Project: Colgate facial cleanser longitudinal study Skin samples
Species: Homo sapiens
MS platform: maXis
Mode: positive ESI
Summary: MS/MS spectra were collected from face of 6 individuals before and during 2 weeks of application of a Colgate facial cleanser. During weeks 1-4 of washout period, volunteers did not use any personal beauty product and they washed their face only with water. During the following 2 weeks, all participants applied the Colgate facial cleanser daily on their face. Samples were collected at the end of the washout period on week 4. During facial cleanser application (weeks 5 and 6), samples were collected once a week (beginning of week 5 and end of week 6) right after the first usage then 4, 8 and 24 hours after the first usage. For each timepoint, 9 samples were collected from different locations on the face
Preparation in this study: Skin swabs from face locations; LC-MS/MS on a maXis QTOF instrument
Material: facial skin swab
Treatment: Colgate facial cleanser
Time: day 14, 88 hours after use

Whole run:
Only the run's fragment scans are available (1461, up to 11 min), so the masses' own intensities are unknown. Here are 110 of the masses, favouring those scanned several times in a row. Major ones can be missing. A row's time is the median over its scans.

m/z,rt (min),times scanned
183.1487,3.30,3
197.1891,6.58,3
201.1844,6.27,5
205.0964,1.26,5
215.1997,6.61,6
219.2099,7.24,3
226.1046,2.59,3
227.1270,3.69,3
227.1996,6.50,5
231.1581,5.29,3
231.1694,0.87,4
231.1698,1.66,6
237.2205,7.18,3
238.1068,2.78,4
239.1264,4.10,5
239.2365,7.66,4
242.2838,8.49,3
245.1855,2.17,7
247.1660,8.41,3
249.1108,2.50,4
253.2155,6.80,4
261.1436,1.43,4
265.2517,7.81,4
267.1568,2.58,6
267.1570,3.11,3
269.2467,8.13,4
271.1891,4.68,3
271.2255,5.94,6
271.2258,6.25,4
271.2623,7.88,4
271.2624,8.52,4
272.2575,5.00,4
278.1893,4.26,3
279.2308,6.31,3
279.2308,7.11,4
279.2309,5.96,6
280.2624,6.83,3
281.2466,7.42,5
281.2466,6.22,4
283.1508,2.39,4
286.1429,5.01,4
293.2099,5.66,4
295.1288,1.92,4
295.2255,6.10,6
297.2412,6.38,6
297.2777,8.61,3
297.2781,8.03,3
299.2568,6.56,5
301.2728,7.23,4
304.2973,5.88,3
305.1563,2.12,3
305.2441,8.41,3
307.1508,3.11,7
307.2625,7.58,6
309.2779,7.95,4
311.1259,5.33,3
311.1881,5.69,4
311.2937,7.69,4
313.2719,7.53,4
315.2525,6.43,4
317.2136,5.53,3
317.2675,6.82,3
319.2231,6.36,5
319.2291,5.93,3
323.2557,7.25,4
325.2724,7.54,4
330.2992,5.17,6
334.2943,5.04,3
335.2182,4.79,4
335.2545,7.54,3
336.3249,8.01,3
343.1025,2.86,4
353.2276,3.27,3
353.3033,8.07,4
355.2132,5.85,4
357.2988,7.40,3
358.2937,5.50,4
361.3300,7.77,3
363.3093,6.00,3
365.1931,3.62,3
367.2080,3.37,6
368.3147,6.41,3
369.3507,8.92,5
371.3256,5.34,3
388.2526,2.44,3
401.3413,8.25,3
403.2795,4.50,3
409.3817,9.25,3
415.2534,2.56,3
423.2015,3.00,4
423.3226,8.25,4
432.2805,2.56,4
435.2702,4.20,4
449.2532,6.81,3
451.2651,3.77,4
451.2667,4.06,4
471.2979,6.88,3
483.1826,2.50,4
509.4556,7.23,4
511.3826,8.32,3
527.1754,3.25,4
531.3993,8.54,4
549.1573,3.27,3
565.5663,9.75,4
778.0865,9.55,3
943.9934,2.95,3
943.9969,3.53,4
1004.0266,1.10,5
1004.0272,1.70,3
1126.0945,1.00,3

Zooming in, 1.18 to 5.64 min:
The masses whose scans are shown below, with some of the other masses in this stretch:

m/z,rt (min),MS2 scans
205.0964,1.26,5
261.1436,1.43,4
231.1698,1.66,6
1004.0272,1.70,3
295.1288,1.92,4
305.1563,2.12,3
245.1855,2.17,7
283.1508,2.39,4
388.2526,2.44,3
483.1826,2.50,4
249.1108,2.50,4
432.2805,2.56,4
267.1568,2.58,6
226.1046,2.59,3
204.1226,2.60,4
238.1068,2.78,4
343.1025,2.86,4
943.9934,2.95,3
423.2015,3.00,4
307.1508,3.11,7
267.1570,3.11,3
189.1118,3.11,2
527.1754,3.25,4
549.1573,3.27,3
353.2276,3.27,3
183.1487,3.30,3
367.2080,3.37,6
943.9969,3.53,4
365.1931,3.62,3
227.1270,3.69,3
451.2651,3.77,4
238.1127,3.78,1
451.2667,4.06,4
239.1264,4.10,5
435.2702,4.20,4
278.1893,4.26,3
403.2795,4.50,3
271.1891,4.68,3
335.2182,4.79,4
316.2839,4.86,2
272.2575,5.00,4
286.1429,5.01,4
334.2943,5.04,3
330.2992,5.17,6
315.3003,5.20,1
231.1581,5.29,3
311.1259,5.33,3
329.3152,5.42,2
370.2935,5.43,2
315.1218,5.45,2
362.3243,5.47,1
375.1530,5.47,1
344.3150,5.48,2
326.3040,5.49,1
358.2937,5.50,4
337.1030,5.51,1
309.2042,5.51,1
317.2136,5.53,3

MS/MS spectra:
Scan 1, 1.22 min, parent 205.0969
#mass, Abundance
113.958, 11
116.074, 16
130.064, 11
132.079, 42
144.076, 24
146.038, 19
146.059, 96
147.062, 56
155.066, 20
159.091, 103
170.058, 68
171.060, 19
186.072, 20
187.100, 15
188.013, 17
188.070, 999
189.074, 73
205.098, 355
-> [M+H]+, C11H12N2O2, NC(Cc1c[nH]c2ccccc12)C(=O)O, Tryptophan [level 2] Ambiguous: O=C(O)CNCc1c[nH]c2ccccc12 fits too.
Fragment ions: 132.079: C9H10N+ (C2H3NO2 lost); 146.059: C9H8NO+ (C2H5NO lost); 159.091: C10H11N2+ (CH2O2 lost); 188.070: C11H10NO2+ (NH3 lost); 205.098: C11H13N2O2+ (precursor)

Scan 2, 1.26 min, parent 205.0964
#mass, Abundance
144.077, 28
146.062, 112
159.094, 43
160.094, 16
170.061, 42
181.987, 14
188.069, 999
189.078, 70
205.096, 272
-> [M+H]+ of Tryptophan (C11H12N2O2); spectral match. NC(Cc1c[nH]c2ccccc12)C(=O)O Ambiguous: O=C(O)CNCc1c[nH]c2ccccc12 fits too.
Fragment ions: 170.061: C11H8NO+ (H2O + NH3 lost); 188.069: C11H10NO2+ (NH3 lost); 205.096: C11H13N2O2+ (precursor)

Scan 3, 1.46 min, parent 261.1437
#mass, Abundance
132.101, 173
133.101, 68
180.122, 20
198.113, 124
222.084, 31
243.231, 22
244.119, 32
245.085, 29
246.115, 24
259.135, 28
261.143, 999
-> Likely formula C11H20N2O5 ([M+H]+, ion C11H21N2O5+). Estimated probability 0.93. Likely class: Carboxylic acids and derivatives.
Candidates for C11H20N2O5 [M+H]+, with the chance of each: gamma-Glutamylleucine, CC(C)CC(NC(=O)CCC(N)C(=O)O)C(=O)O: 0.12; gamma-Glu-Ile, CCC(C)C(NC(=O)CCC(N)C(=O)O)C(=O)O: 0.06; 2-[[(4S)-4-amino-4-carboxybutanoyl]amino]hexanoic acid, CCCCC(NC(=O)CCC(N)C(=O)O)C(=O)O: 0.03; not listed: 0.79
Fragment ions: 132.101: C6H14NO2+; 133.101: C10H13+; 180.122: C7H18NO4+ (C4H3NO lost); 198.113: C10H16NO3+ (CH5NO2 lost); 244.119: C11H18NO5+ (NH3 lost); 261.143: C11H21N2O5+ (precursor)

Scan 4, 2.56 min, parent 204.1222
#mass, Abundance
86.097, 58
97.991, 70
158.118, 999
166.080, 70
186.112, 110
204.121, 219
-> Composition C9H18NO4+; not identified further. Estimated probability 1.00.
Fragment ions: 86.097: C5H12N+; 158.118: C8H16NO2+ (CH2O2 lost); 186.112: C9H16NO3+ (H2O lost); 204.121: C9H18NO4+ (precursor)

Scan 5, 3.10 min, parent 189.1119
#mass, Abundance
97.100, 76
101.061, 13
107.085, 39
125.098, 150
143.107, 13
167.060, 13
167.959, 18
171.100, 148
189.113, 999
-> C9H16O4, seen as [M+H]+. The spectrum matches Azelaic acid, O=C(O)CCCCCCCC(=O)O (MSI level 2). In shorthand, FA 9:1;O2.
Fragment ions: 97.100: C7H13+ (C2H4O4 lost); 107.085: C8H11+; 143.107: C8H15O2+ (CH2O2 lost); 171.100: C9H15O3+ (H2O lost); 189.113: C9H17O4+ (precursor)

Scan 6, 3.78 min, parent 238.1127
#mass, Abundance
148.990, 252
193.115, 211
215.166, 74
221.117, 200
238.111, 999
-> Tentative composition C11H18NaO4+. What was isolated is the M+1 isotope of that ion.

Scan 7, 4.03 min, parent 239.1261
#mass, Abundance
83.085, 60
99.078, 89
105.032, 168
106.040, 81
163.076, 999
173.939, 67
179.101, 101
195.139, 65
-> Likely formula C13H18O4 ([M+H]+, ion C13H19O4+). Estimated probability 0.96. Likely class: Benzene and substituted derivatives.
Fragment ions: 83.085: C6H11+; 105.032: C7H5O+; 163.076: C10H11O2+ (C3H8O2 lost); 195.139: C12H19O2+ (CO2 lost)

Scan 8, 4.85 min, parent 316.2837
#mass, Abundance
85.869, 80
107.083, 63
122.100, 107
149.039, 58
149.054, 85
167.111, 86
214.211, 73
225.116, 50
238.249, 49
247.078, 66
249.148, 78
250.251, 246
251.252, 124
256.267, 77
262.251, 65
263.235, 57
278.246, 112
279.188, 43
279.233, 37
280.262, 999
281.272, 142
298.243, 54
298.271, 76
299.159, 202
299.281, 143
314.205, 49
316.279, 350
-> Composition C18H38NO3+; not identified further. Estimated probability 0.96.
Candidates, with the chance of each: FA 18:1+1O, CCCCCCCCC1OC1CCCCCCCC(=O)O as [M+NH4]+: 0.25; CC1NC(CCCCCCCCCCC(O)CO)CCC1O as [M+H]+: 0.04; not listed: 0.71
Fragment ions: 250.251: C17H32N+; 262.251: C18H32N+ (3 H2O lost); 263.235: C18H31O+ (2 H2O + NH3 lost); 280.262: C18H34NO+ (2 H2O lost)

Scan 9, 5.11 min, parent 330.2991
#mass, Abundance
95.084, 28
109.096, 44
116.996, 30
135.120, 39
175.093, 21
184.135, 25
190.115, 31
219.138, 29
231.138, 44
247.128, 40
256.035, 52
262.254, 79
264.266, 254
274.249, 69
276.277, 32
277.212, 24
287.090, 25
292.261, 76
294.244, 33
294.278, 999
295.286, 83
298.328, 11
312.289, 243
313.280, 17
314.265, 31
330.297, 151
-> Likely formula C19H39NO3 ([M+H]+, ion C19H40NO3+). Estimated probability 0.92.
Fragment ions: 262.254: C18H32N+; 294.278: C19H36NO+ (2 H2O lost); 312.289: C19H38NO2+ (H2O lost); 330.297: C19H40NO3+ (precursor)

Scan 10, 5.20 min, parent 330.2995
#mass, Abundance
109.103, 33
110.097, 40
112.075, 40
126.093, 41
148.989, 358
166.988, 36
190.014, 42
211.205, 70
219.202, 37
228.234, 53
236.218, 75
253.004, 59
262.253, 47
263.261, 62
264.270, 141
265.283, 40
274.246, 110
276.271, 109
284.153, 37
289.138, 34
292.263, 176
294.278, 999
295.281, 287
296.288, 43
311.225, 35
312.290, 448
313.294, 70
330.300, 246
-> Likely formula C19H39NO3 ([M+H]+, ion C19H40NO3+). Estimated probability 0.92.
Fragment ions: 110.097: C7H12N+; 112.075: C6H10NO+; 211.205: C14H27O+; 262.253: C18H32N+; 264.270: C18H34N+; 294.278: C19H36NO+ (2 H2O lost); 312.290: C19H38NO2+ (H2O lost); 330.300: C19H40NO3+ (precursor)

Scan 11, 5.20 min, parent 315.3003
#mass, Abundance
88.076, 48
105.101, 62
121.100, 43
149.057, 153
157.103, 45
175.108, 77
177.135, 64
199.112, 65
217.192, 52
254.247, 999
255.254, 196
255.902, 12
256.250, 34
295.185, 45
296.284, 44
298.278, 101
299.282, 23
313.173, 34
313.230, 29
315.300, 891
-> Likely formula C18H38N2O2 ([M+H]+, ion C18H39N2O2+). Estimated probability 0.94.
Fragment ions: 88.076: C4H10NO+; 105.101: C4H13N2O+; 121.100: C9H13+; 217.192: C11H25N2O2+ (C7H14 lost); 254.247: C16H32NO+ (C2H7NO lost); 315.300: C18H39N2O2+ (precursor)

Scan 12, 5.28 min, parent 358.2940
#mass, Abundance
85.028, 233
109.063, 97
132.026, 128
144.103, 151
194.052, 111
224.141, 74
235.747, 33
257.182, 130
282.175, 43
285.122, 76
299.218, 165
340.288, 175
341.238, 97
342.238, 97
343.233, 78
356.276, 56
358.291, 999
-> Fragments are those of a acylcarnitine. Mass fits CAR 13:0, C20H39NO4, as [M+H]+. The spectrum gives chain length, not branching or attachment site.
Fragment ions: 85.028: C4H5O2+; 109.063: C7H9O+; 144.103: C7H14NO2+; 358.291: C20H40NO4+ (precursor)

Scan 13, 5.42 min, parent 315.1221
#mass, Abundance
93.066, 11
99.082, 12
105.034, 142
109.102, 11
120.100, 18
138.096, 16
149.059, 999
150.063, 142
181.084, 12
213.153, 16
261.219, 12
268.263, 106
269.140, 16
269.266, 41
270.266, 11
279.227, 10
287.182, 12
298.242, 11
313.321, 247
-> [M+H]+ of C18H18O5, probably Diethylene glycol dibenzoate, O=C(OCCOCCOC(=O)c1ccccc1)c1ccccc1. A better scan would help confirm this. Estimated probability 0.86.
Candidates for C18H18O5 [M+H]+, with the chance of each: Diethylene glycol dibenzoate, O=C(OCCOCCOC(=O)c1ccccc1)c1ccccc1: 0.86; not listed: 0.14
Fragment ions: 105.034: C7H5O+ benzoyl; 149.059: C9H9O2+ (piece *CCOC(=O)c1ccccc1)

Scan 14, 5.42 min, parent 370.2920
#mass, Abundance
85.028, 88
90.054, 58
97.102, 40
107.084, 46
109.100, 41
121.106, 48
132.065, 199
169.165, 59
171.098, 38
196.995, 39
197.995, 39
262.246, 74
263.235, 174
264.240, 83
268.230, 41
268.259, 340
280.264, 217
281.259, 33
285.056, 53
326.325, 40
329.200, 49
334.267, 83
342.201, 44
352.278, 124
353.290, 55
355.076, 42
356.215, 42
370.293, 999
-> Composition C21H40NO4+; not identified further. A better scan would help confirm this.

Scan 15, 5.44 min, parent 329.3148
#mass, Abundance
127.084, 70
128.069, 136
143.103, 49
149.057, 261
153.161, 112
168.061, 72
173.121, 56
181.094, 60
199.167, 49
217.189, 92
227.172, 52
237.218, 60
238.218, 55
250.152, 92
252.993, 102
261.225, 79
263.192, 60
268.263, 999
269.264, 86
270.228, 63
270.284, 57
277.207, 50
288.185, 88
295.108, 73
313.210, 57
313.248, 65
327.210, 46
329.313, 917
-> Likely formula C19H40N2O2 ([M+H]+, ion C19H41N2O2+). A better scan would help confirm this. Estimated probability 0.90.
Candidates for C19H40N2O2 [M+H]+, with the chance of each: N,N-dimethyl-3-(tetradecanoylamino)propan-1-amine oxide, CCCCCCCCCCCCCC(=O)NCCC[N+](C)(C)[O-]: 0.42; not listed: 0.58
Fragment ions: 217.189: C11H25N2O2+; 268.263: C17H34NO+ (C2H7NO lost); 329.313: C19H41N2O2+ (precursor)

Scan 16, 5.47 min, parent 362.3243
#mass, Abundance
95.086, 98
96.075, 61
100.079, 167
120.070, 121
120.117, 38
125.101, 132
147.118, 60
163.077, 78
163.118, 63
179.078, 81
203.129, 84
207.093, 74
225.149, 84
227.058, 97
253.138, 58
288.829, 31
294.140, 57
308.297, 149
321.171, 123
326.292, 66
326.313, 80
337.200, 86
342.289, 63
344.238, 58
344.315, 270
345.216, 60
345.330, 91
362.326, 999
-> Tentative composition C20H44NO4+.

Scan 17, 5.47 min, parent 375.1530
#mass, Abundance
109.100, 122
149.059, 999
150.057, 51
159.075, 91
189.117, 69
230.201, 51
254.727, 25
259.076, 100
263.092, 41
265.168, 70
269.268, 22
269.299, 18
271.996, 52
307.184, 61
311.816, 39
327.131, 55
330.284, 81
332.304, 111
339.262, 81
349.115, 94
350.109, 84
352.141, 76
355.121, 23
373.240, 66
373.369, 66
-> Tentative composition C19H23N2O6+. A better scan would help confirm this. Estimated probability 0.71.
Fragment ions: 109.100: C8H13+; 149.059: C9H9O2+; 159.075: C6H11N2O3+; 259.076: C18H11O2+; 263.092: C14H15O5+; 327.131: C18H19N2O4+ (CH4O2 lost)

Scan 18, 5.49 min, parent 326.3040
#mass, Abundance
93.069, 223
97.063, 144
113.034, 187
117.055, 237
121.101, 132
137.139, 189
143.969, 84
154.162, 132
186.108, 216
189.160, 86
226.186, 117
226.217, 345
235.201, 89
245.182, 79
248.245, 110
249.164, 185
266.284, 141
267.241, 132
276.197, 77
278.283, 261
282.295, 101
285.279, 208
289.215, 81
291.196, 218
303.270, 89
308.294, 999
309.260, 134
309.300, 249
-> Composition C20H40NO2+; not identified further.

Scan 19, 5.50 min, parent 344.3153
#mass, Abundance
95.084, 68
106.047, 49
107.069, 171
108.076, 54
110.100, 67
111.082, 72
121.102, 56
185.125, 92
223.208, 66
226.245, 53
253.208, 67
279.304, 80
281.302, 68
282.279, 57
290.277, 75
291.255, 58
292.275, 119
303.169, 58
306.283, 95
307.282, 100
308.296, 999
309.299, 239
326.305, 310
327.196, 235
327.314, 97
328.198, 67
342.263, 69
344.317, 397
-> Composition C20H42NO3+; not identified further. Estimated probability 0.99.
Fragment ions: 95.084: C7H11+; 107.069: C4H11O3+; 121.102: C9H13+; 282.279: C18H36NO+ (C2H6O2 lost); 308.296: C20H38NO+ (2 H2O lost); 326.305: C20H40NO2+ (H2O lost); 344.317: C20H42NO3+ (precursor)

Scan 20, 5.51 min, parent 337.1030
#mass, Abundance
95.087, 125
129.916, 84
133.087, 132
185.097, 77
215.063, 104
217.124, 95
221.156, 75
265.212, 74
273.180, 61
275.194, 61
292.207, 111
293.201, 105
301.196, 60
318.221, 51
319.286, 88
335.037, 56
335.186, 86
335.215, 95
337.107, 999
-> Tentative composition C18H18NaO5+. Another ion of the same compound would help confirm this.

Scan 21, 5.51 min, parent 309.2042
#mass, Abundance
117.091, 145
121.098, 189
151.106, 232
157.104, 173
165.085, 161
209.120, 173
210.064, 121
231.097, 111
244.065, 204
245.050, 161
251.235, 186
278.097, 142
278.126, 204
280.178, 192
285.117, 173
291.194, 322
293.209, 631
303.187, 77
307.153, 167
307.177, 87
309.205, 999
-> Tentative composition C18H29O4+. A better scan would help confirm this.

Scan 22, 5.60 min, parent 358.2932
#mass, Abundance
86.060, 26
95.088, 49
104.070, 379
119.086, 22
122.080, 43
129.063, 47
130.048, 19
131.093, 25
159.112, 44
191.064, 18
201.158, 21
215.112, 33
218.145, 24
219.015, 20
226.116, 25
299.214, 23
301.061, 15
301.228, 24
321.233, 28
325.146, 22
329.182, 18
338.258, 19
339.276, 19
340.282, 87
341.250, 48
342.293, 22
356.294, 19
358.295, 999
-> Composition C20H40NO4+; not identified further. Estimated probability 0.91. Likely class: Carboxylic acids and derivatives.
Fragment ions: 86.060: C4H8NO+; 104.070: C4H10NO2+; 119.086: C9H11+; 122.080: C4H12NO3+; 340.282: C20H38NO3+ (H2O lost); 358.295: C20H40NO4+ (precursor)

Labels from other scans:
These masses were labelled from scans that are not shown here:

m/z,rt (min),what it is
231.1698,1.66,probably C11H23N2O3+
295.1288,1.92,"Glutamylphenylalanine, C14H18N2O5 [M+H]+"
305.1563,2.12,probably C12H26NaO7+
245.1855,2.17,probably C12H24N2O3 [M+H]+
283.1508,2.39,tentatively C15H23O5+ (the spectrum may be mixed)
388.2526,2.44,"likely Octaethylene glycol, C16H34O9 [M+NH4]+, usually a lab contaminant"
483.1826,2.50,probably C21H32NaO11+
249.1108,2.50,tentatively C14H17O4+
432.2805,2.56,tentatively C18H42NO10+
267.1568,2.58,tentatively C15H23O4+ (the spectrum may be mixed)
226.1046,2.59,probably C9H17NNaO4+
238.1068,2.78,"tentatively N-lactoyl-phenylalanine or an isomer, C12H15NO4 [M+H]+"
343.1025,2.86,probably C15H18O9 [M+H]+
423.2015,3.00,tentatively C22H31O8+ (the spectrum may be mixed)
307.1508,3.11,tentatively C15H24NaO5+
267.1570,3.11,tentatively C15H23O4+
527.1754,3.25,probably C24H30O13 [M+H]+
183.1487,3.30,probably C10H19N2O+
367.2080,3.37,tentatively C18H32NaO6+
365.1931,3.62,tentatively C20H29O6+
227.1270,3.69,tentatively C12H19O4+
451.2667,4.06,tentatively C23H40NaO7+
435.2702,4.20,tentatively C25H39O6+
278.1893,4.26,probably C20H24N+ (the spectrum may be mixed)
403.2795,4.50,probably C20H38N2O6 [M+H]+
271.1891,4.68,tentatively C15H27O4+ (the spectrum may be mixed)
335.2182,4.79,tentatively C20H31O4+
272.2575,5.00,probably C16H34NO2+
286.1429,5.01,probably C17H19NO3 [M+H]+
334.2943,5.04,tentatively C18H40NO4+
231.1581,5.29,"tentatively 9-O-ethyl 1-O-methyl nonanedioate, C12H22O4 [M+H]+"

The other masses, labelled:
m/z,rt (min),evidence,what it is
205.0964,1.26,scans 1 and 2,"putatively Tryptophan or an isomer, C11H12N2O2 [M+H]+"
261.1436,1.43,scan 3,probably C11H20N2O5 [M+H]+
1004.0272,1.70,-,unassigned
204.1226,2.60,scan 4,C9H18NO4+
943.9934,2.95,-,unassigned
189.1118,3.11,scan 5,"putatively Azelaic acid, C9H16O4 [M+H]+"
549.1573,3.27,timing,probably [M+Na]+ of the molecule that gives 527.1754 (C24H30O13)
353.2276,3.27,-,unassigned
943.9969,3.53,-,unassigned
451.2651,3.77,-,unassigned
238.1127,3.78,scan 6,perhaps an isotope peak of C11H18NaO4+
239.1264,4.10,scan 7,probably C13H18O4 [M+H]+
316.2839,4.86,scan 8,C18H38NO3+
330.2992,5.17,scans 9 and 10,probably C19H39NO3 [M+H]+
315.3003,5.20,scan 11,probably C18H38N2O2 [M+H]+
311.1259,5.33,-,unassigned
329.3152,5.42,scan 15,probably C19H40N2O2 [M+H]+
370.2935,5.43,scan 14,probably C21H40NO4+
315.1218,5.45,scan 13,"likely Diethylene glycol dibenzoate, C18H18O5 [M+H]+, usually a lab contaminant"
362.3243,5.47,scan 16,tentatively C20H44NO4+
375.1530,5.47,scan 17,tentatively C19H23N2O6+
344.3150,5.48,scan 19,C20H42NO3+
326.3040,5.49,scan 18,probably C20H40NO2+
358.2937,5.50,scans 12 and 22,"CAR 13:0, C20H39NO4 [M+H]+"
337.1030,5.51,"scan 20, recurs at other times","tentatively C18H18NaO5+ (perhaps background, or a peak's tail)"
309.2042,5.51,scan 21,tentatively C18H29O4+
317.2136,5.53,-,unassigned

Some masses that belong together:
- At 3.25 min, 2 masses probably come from one molecule, C24H30O13: 527.1754 [M+H]+ and 549.1573 [M+Na]+.